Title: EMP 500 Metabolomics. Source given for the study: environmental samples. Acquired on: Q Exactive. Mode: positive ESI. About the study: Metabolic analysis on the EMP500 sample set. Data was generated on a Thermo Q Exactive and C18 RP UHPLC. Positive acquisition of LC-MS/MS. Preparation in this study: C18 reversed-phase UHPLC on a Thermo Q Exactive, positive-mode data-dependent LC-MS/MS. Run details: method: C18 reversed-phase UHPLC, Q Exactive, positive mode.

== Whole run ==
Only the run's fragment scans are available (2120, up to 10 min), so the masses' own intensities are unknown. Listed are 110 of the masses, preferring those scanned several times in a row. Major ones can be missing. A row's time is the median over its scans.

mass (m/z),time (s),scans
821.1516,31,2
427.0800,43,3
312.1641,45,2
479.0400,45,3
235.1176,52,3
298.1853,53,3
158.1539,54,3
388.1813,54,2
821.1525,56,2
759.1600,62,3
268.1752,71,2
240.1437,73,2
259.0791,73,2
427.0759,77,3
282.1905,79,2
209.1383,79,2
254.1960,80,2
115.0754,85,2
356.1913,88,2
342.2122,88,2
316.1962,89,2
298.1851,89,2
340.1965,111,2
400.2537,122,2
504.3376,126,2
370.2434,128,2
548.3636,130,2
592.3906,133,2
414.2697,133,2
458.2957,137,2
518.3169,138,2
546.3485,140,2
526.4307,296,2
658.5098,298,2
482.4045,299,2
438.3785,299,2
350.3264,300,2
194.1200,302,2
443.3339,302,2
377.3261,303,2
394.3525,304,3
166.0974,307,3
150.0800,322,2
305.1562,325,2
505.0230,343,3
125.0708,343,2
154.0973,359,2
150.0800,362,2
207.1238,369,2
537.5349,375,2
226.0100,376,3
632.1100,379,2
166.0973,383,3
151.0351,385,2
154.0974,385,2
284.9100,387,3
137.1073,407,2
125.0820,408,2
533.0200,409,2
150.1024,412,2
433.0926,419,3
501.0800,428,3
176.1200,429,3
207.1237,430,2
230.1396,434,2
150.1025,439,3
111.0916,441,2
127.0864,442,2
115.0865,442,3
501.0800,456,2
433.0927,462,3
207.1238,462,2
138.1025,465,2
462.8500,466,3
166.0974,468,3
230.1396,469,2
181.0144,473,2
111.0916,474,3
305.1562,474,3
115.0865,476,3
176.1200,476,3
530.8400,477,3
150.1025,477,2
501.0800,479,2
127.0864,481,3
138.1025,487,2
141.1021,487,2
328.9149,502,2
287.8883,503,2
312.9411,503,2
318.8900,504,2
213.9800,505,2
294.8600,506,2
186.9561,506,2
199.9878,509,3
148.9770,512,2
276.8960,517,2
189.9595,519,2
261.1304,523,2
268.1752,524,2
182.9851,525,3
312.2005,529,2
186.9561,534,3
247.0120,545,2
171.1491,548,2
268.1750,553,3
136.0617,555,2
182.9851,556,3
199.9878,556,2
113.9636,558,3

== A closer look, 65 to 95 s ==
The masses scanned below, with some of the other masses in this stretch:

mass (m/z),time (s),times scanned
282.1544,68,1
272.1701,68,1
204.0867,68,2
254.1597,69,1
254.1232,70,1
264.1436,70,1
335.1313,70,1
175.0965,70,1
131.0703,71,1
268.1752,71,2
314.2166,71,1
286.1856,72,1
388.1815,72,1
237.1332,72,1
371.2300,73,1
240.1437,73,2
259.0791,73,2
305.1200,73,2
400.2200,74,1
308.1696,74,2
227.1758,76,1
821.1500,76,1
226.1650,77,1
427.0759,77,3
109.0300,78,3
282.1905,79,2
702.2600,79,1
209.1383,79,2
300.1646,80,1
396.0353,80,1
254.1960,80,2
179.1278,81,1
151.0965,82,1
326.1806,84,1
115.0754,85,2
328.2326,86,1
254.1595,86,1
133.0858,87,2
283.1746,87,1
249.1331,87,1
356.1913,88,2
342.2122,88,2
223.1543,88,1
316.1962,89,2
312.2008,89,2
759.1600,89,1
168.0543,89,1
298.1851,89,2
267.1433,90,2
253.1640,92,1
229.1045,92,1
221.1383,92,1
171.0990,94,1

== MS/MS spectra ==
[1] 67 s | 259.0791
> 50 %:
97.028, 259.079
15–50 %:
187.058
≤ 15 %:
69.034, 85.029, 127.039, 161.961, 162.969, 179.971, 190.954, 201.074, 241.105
C9H16NaO7+; most likely C9H16O7 as [M+Na]+. No structure assigned. Another ion of the same compound would help confirm this.
Fragment ions: 69.034 = C4H5O+ (C5H11NaO6 lost); 85.029 = C4H5O2+ (C5H11NaO5 lost); 97.028 = C5H5O2+; 187.058 = C6H12NaO5+ (C3H4O2 lost); 259.079 = precursor

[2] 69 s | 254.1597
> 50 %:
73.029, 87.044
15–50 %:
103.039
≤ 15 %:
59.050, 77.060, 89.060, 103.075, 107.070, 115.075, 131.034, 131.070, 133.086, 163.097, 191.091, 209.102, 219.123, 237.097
Ion formula C10H24NO6+; adduct and structure open.
Fragment ions: 59.050 = C3H7O+ (C7H17NO5 lost); 73.029 = C3H5O2+; 87.044 = C4H7O2+; 89.060 = C4H9O2+ (C6H15NO4 lost); 103.039 = C4H7O3+; 115.075 = C6H11O2+; 131.034 = C5H7O4+; 131.070 = C6H11O3+; 163.097 = C7H15O4+ (C3H9NO2 lost); 191.091 = C8H15O5+; 209.102 = C8H17O6+ (C2H7N lost); 219.123 = C10H19O5+ (H2O + NH3 lost)

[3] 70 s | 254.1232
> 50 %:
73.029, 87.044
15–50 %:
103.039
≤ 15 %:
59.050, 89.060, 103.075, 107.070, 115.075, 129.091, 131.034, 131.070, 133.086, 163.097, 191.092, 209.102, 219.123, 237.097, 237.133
Comes out with scan 1, and together they fit one molecule, C9H16O7, as [M+Na]+ there and [M+NH4]+ here. So this ion is probably C9H20NO7+.
Fragment ions: 59.050 = C3H7O+ (C6H13NO6 lost); 73.029 = C3H5O2+ (C6H15NO5 lost); 87.044 = C4H7O2+ (C5H13NO5 lost); 89.060 = C4H9O2+ (C5H11NO5 lost); 103.039 = C4H7O3+ (C5H13NO4 lost); 115.075 = C6H11O2+ (C3H9NO5 lost); 131.034 = C5H7O4+; 131.070 = C6H11O3+ (C3H9NO4 lost); 163.097 = C7H15O4+ (C2H5NO3 lost); 209.102 = C8H17O6+ (CH3NO lost)

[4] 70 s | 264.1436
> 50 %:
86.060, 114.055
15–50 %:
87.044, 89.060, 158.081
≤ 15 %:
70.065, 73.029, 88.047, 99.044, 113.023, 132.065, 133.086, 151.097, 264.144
C11H22NO6+; most likely C11H21NO6 as [M+H]+. No structure assigned. Class: Carboxylic acids and derivatives.
Fragment ions: 70.065 = C4H8N+ (C7H14O6 lost); 86.060 = C4H8NO+ (C7H14O5 lost); 87.044 = C4H7O2+ (C7H15NO4 lost); 89.060 = C4H9O2+ (C7H13NO4 lost); 99.044 = C5H7O2+ (C6H15NO4 lost); 114.055 = C5H8NO2+ (C6H14O4 lost); 151.097 = C6H15O4+ (C5H7NO2 lost); 158.081 = C7H12NO3+ (C4H10O3 lost); 264.144 = precursor

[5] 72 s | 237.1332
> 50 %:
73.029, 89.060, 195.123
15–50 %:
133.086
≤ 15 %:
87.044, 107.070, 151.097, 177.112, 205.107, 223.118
Ion formula C10H21O6+; adduct and structure open.
Fragment ions: 73.029 = C3H5O2+ (C7H16O4 lost); 87.044 = C4H7O2+ (C6H14O4 lost); 89.060 = C4H9O2+ (C6H12O4 lost); 107.070 = C4H11O3+ (C6H10O3 lost); 151.097 = C6H15O4+ (C4H6O2 lost); 177.112 = C8H17O4+ (C2H4O2 lost); 195.123 = C8H19O5+ (C2H2O lost); 223.118 = C9H19O6+ (CH2 lost)

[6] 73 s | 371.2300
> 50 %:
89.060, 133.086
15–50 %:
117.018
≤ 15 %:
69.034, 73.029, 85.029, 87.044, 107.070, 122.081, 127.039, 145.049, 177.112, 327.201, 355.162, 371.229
Likely Octaethylene glycol, OCCOCCOCCOCCOCCOCCOCCOCCO (C16H34O9, [M+H]+). Class: Organooxygen compounds.
Fragment ions: 73.029 = C3H5O2+; 85.029 = C4H5O2+; 87.044 = C4H7O2+; 89.060 = C4H9O2+ (*CCOCCO); 117.018 = C4H5O4+; 177.112 = C8H17O4+ (*CCOCCOCCOCCO); 327.201 = C14H31O8+ (C2H4O lost); 371.229 = precursor
Structure candidates for C16H34O9 [M+H]+, most likely first: Octaethylene glycol, OCCOCCOCCOCCOCCOCCOCCOCCO: 0.72; other: 0.28

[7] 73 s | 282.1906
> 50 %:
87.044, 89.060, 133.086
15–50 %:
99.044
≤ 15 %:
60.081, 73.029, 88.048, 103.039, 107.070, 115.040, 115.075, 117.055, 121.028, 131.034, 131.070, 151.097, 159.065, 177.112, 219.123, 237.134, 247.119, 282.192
Ion formula probably C12H28NO6+.
Fragment ions: 73.029 = C3H5O2+; 87.044 = C4H7O2+; 89.060 = C4H9O2+ (C8H19NO4 lost); 99.044 = C5H7O2+; 107.070 = C4H11O3+ (C8H17NO3 lost); 115.040 = C5H7O3+; 115.075 = C6H11O2+; 117.055 = C5H9O3+; 121.028 = C7H5O2+; 131.070 = C6H11O3+; 151.097 = C6H15O4+ (C6H13NO2 lost); 177.112 = C8H17O4+ (C4H11NO2 lost); 219.123 = C10H19O5+; 237.134 = C10H21O6+ (C2H7N lost); 282.192 = precursor

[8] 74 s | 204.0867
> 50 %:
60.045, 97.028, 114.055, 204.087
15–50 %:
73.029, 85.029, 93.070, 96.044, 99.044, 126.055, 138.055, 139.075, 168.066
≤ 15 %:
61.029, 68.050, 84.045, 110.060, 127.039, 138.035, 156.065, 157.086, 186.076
Ion formula C8H14NO5+; adduct and structure open. Class: Organooxygen compounds.
Fragment ions: 60.045 = C2H6NO+ (C6H8O4 lost); 61.029 = C2H5O2+ (C6H9NO3 lost); 68.050 = C4H6N+ (C4H8O5 lost); 73.029 = C3H5O2+ (C5H9NO3 lost); 84.045 = C4H6NO+ (C4H8O4 lost); 85.029 = C4H5O2+ (C4H9NO3 lost); 93.070 = C7H9+ (CH5NO5 lost); 96.044 = C5H6NO+ (C3H8O4 lost); 97.028 = C5H5O2+ (C3H9NO3 lost); 99.044 = C5H7O2+ (C3H7NO3 lost); 110.060 = C6H8NO+ (C2H6O4 lost); 114.055 = C5H8NO2+ (C3H6O3 lost); 126.055 = C6H8NO2+ (C2H6O3 lost); 127.039 = C6H7O3+ (C2H7NO2 lost); 138.055 = C7H8NO2+; 156.065 = C7H10NO3+ (CH4O2 lost); 168.066 = C8H10NO3+ (2 H2O lost); 186.076 = C8H12NO4+ (H2O lost); 204.087 = precursor

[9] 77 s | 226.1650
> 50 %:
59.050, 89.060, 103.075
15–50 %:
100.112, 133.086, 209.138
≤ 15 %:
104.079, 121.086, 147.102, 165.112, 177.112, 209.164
Ion formula C9H24NO5+; adduct and structure open. Class: Organooxygen compounds.
Fragment ions: 59.050 = C3H7O+; 89.060 = C4H9O2+; 103.075 = C5H11O2+; 147.102 = C7H15O3+; 209.138 = C9H21O5+ (NH3 lost)

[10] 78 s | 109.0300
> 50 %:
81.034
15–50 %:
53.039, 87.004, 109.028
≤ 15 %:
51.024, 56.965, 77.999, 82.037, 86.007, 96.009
C6H5O2+; most likely C6H4O2 as [M+H]+. No structure assigned.
Fragment ions: 53.039 = C4H5+ (C2O2 lost); 81.034 = C5H5O+ (CO lost); 109.028 = precursor
Structure candidates for C6H4O2 [M+H]+, most likely first: 1,4-benzoquinone, O=C1C=CC(=O)C=C1: 0.30; 1,2-Benzoquinone, O=C1C=CC=CC1=O: 0.07; 7-oxabicyclo[2.2.1]hepta-3,5-dien-2-one, O=C1C=C2C=CC1O2: 0.04; other: 0.59

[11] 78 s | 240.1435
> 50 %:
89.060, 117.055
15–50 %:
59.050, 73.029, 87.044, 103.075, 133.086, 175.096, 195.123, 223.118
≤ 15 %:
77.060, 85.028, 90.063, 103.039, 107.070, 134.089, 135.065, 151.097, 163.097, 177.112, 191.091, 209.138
Ion formula C9H22NO6+; adduct and structure open. Class: Carboxylic acids and derivatives.
Fragment ions: 59.050 = C3H7O+ (C6H15NO5 lost); 73.029 = C3H5O2+; 87.044 = C4H7O2+; 89.060 = C4H9O2+ (C5H13NO4 lost); 103.039 = C4H7O3+; 103.075 = C5H11O2+ (C4H11NO4 lost); 107.070 = C4H11O3+ (C5H11NO3 lost); 117.055 = C5H9O3+; 163.097 = C7H15O4+ (C2H7NO2 lost); 175.096 = C8H15O4+; 177.112 = C8H17O4+ (CH5NO2 lost); 195.123 = C8H19O5+ (CH3NO lost); 223.118 = C9H19O6+ (NH3 lost)

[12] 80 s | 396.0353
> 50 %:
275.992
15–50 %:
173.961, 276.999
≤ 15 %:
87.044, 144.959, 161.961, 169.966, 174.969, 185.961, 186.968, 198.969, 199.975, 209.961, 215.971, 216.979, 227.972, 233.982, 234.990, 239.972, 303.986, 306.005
Likely inorganic or metal-containing ion.

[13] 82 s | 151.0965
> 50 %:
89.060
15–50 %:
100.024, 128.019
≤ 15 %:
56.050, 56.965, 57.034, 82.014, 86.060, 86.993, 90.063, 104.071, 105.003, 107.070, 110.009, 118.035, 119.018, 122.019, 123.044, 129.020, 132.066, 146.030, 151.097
Tentatively Triethylene glycol, OCCOCCOCCO or a related isomer (C6H14O4, [M+H]+).
Fragment ions: 89.060 = C4H9O2+ (C2H6O2 lost); 151.097 = precursor
Structure candidates for C6H14O4 [M+H]+, most likely first: Triethylene glycol, OCCOCCOCCO: 0.28; other: 0.72

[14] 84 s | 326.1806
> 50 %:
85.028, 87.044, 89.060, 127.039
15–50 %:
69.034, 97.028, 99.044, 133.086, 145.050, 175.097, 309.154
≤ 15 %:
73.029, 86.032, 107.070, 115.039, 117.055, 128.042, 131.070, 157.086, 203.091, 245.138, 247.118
C13H28NO8+; most likely C13H24O8 as [M+NH4]+. No structure assigned.
Fragment ions: 69.034 = C4H5O+; 73.029 = C3H5O2+; 85.028 = C4H5O2+; 87.044 = C4H7O2+; 89.060 = C4H9O2+; 97.028 = C5H5O2+; 99.044 = C5H7O2+; 107.070 = C4H11O3+; 115.039 = C5H7O3+; 117.055 = C5H9O3+; 127.039 = C6H7O3+; 131.070 = C6H11O3+ (C7H17NO5 lost); 145.050 = C6H9O4+; 157.086 = C8H13O3+; 175.097 = C8H15O4+ (C5H13NO4 lost); 245.138 = C12H21O5+; 247.118 = C11H19O6+; 309.154 = C13H25O8+ (NH3 lost)

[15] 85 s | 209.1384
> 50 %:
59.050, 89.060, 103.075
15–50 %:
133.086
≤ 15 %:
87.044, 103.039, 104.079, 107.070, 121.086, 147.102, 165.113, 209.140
Likely COCCOCCOCCOCCO (C9H20O5, [M+H]+). Class: Organooxygen compounds.
Fragment ions: 59.050 = C3H7O+ (C6H14O4 lost); 87.044 = C4H7O2+; 89.060 = C4H9O2+ (C5H12O3 lost); 103.075 = C5H11O2+ (*CCOCCOC); 147.102 = C7H15O3+ (*CCOCCOCCOC); 209.140 = precursor
Structure candidates for C9H20O5 [M+H]+, most likely first: COCCOCCOCCOCCO: 0.82; other: 0.18

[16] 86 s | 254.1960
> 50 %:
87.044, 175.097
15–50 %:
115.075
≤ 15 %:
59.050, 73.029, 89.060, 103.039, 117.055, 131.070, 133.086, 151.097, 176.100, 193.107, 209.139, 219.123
C11H28NO5+; most likely C11H24O5 as [M+NH4]+. No structure assigned.
Fragment ions: 59.050 = C3H7O+; 73.029 = C3H5O2+; 87.044 = C4H7O2+; 89.060 = C4H9O2+; 115.075 = C6H11O2+; 117.055 = C5H9O3+; 131.070 = C6H11O3+; 151.097 = C6H15O4+ (C5H13NO lost)

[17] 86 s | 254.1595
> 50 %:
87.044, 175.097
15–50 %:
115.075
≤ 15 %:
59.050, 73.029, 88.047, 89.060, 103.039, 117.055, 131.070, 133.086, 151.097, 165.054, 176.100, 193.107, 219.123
C10H24NO6+; most likely C10H20O6 as [M+NH4]+. No structure assigned.
Fragment ions: 59.050 = C3H7O+ (C7H17NO5 lost); 73.029 = C3H5O2+; 87.044 = C4H7O2+; 89.060 = C4H9O2+ (C6H15NO4 lost); 115.075 = C6H11O2+; 117.055 = C5H9O3+; 131.070 = C6H11O3+; 151.097 = C6H15O4+ (C4H9NO2 lost); 175.097 = C8H15O4+; 193.107 = C8H17O5+ (C2H7NO lost)
Structure candidates for C10H20O6 [M+NH4]+, most likely first: O=CCOCCOCCOCCOCCO: 0.25; OCCOCCOCCOCC1OCCO1 (in silico): 0.09; other: 0.66

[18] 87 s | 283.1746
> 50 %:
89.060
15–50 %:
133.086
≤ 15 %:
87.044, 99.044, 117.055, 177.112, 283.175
Level 2: Hexaethylene glycol | C12H26O7 | [M+H]+ | OCCOCCOCCOCCOCCOCCO. Compound class: Organic oxygen compounds / Organooxygen compounds.
Fragment ions: 87.044 = C4H7O2+; 89.060 = C4H9O2+ (*CCOCCO); 177.112 = C8H17O4+ (*CCOCCOCCOCCO); 283.175 = precursor

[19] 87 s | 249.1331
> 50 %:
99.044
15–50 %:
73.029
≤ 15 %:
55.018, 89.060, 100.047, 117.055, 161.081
Ion formula C11H21O6+; adduct and structure open.
Fragment ions: 55.018 = C3H3O+ (C8H18O5 lost); 73.029 = C3H5O2+ (C8H16O4 lost); 89.060 = C4H9O2+ (C7H12O4 lost); 99.044 = C5H7O2+ (C6H14O4 lost); 117.055 = C5H9O3+ (C6H12O3 lost); 161.081 = C7H13O4+ (C4H8O2 lost)
Structure candidates for C11H20O6 [M+H]+, most likely first: 2-[2-[2-(2-hydroxyethoxy)ethoxy]ethoxy]ethyl prop-2-enoate, C=CC(=O)OCCOCCOCCOCCO: 0.23; O=C1CCOCCOCCOCCOCCO1 (in silico): 0.04; other: 0.73

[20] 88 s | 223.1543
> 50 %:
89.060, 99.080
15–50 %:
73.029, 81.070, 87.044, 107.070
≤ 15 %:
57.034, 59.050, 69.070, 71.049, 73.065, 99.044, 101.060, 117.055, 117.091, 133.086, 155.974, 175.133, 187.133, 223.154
C10H23O5+; most likely C10H22O5 as [M+H]+. No structure assigned. Class: Organooxygen compounds.
Fragment ions: 57.034 = C3H5O+; 69.070 = C5H9+; 71.049 = C4H7O+; 73.029 = C3H5O2+; 81.070 = C6H9+; 87.044 = C4H7O2+; 89.060 = C4H9O2+ (C6H14O3 lost); 99.080 = C6H11O+; 107.070 = C4H11O3+ (C6H12O2 lost); 117.091 = C6H13O2+ (C4H10O3 lost); 223.154 = precursor
Structure candidates for C10H22O5 [M+H]+, most likely first: 2-ethyl-2-[2-(2-hydroxyethoxy)ethoxymethyl]propane-1,3-diol, CCC(CO)(CO)COCCOCCO: 0.45; other: 0.55

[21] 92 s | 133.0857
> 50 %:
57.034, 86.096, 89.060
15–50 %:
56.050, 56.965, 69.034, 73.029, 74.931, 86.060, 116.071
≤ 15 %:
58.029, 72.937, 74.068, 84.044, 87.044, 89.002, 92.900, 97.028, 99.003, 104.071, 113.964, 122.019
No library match. Formula: undetermined. Precursor loses C2H6O to 87.044. Fragments with one fitting formula: 104.071 C4H10NO2+, 89.060 C4H9O2+, 87.044 C4H7O2+, 86.060 C4H8NO+, 73.029 C3H5O2+, 58.029 C2H4NO+, 57.034 C3H5O+, 56.050 C3H6N+.

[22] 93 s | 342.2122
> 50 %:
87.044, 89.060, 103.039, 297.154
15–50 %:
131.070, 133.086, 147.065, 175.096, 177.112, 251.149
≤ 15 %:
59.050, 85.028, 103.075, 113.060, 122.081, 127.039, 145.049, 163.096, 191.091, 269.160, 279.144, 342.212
Tentatively CCOC(=O)COCCOCCOCCOCCOCCO or a related isomer (C14H28O8, [M+NH4]+).
Fragment ions: 59.050 = C3H7O+; 85.028 = C4H5O2+; 87.044 = C4H7O2+; 89.060 = C4H9O2+; 103.039 = C4H7O3+; 103.075 = C5H11O2+; 113.060 = C6H9O2+; 127.039 = C6H7O3+; 131.070 = C6H11O3+; 145.049 = C6H9O4+; 147.065 = C6H11O4+; 163.096 = C7H15O4+ (C7H17NO4 lost); 175.096 = C8H15O4+; 177.112 = C8H17O4+ (C6H15NO4 lost); 251.149 = C11H23O6+ (C3H9NO2 lost); 269.160 = C11H25O7+ (C3H7NO lost); 279.144 = C12H23O7+; 297.154 = C12H25O8+ (C2H7N lost); 342.212 = precursor
Structure candidates for C14H28O8 [M+NH4]+, most likely first: CCOC(=O)COCCOCCOCCOCCOCCO: 0.42; other: 0.58

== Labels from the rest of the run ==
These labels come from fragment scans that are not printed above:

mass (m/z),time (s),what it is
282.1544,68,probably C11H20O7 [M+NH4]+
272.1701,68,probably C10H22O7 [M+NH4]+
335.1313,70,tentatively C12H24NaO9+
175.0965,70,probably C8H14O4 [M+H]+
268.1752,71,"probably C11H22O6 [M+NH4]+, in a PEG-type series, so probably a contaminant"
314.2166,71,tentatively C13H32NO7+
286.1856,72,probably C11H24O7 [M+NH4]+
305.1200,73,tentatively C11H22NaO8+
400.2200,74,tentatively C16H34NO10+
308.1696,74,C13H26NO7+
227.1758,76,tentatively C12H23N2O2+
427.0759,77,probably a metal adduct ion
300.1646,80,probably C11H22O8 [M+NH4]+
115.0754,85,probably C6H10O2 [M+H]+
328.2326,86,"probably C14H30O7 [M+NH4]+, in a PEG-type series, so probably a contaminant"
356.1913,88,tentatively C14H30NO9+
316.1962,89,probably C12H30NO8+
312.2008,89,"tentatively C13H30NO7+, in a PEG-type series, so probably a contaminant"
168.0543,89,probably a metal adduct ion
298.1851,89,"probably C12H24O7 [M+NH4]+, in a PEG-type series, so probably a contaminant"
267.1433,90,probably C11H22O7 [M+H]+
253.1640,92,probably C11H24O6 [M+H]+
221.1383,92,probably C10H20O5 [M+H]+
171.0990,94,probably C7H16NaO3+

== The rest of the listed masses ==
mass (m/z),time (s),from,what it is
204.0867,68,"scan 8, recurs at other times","C8H14NO5+ (perhaps background, or a peak's tail)"
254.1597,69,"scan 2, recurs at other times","C10H24NO6+ (perhaps background, or a peak's tail)"
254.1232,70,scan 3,probably C9H16O7 [M+NH4]+
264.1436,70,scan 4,probably C11H21NO6 [M+H]+
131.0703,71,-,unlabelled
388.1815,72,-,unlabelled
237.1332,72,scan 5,C10H21O6+
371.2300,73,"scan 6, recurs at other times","likely Octaethylene glycol, C16H34O9 [M+H]+, usually a lab contaminant (perhaps background, or a peak's tail)"
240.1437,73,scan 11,C9H22NO6+
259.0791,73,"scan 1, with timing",probably [M+Na]+ of the molecule that gives 254.1232 (C9H16O7)
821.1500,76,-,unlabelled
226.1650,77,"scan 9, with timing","probably [M+NH4]+ of the molecule that gives 209.1383 (likely COCCOCCOCCOCCO), usually a lab contaminant"
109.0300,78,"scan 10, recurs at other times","probably C6H4O2 [M+H]+ (perhaps background, or a peak's tail)"
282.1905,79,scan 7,"tentatively C12H28NO6+, in a PEG-type series, so probably a contaminant"
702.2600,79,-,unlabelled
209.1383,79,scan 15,"likely COCCOCCOCCOCCO, C9H20O5 [M+H]+, usually a lab contaminant"
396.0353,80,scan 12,probably an inorganic or metal-containing ion
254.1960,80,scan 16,probably C11H24O5 [M+NH4]+
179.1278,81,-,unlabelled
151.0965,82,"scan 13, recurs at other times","tentatively Triethylene glycol or an isomer, C6H14O4 [M+H]+, usually a lab contaminant (perhaps background, or a peak's tail)"
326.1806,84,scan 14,probably C13H24O8 [M+NH4]+
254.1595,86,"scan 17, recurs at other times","probably C10H20O6 [M+NH4]+ (perhaps background, or a peak's tail)"
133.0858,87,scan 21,unlabelled
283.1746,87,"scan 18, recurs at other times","putatively Hexaethylene glycol, C12H26O7 [M+H]+, usually a lab contaminant (perhaps background, or a peak's tail)"
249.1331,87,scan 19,C11H21O6+
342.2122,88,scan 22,"tentatively CCOC(=O)COCCOCCOCCOCCOCCO or an isomer, C14H28O8 [M+NH4]+, usually a lab contaminant"
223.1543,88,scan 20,probably C10H22O5 [M+H]+
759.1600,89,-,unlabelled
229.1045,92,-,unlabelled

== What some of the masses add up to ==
- At 70 s, 2 masses probably come from one molecule, C9H16O7: 254.1232 [M+NH4]+ and 259.0791 [M+Na]+.
- At 79 s, 2 masses probably come from one molecule, likely COCCOCCOCCOCCO (C9H20O5), usually a lab contaminant: 209.1383 [M+H]+ and 226.1650 [M+NH4]+.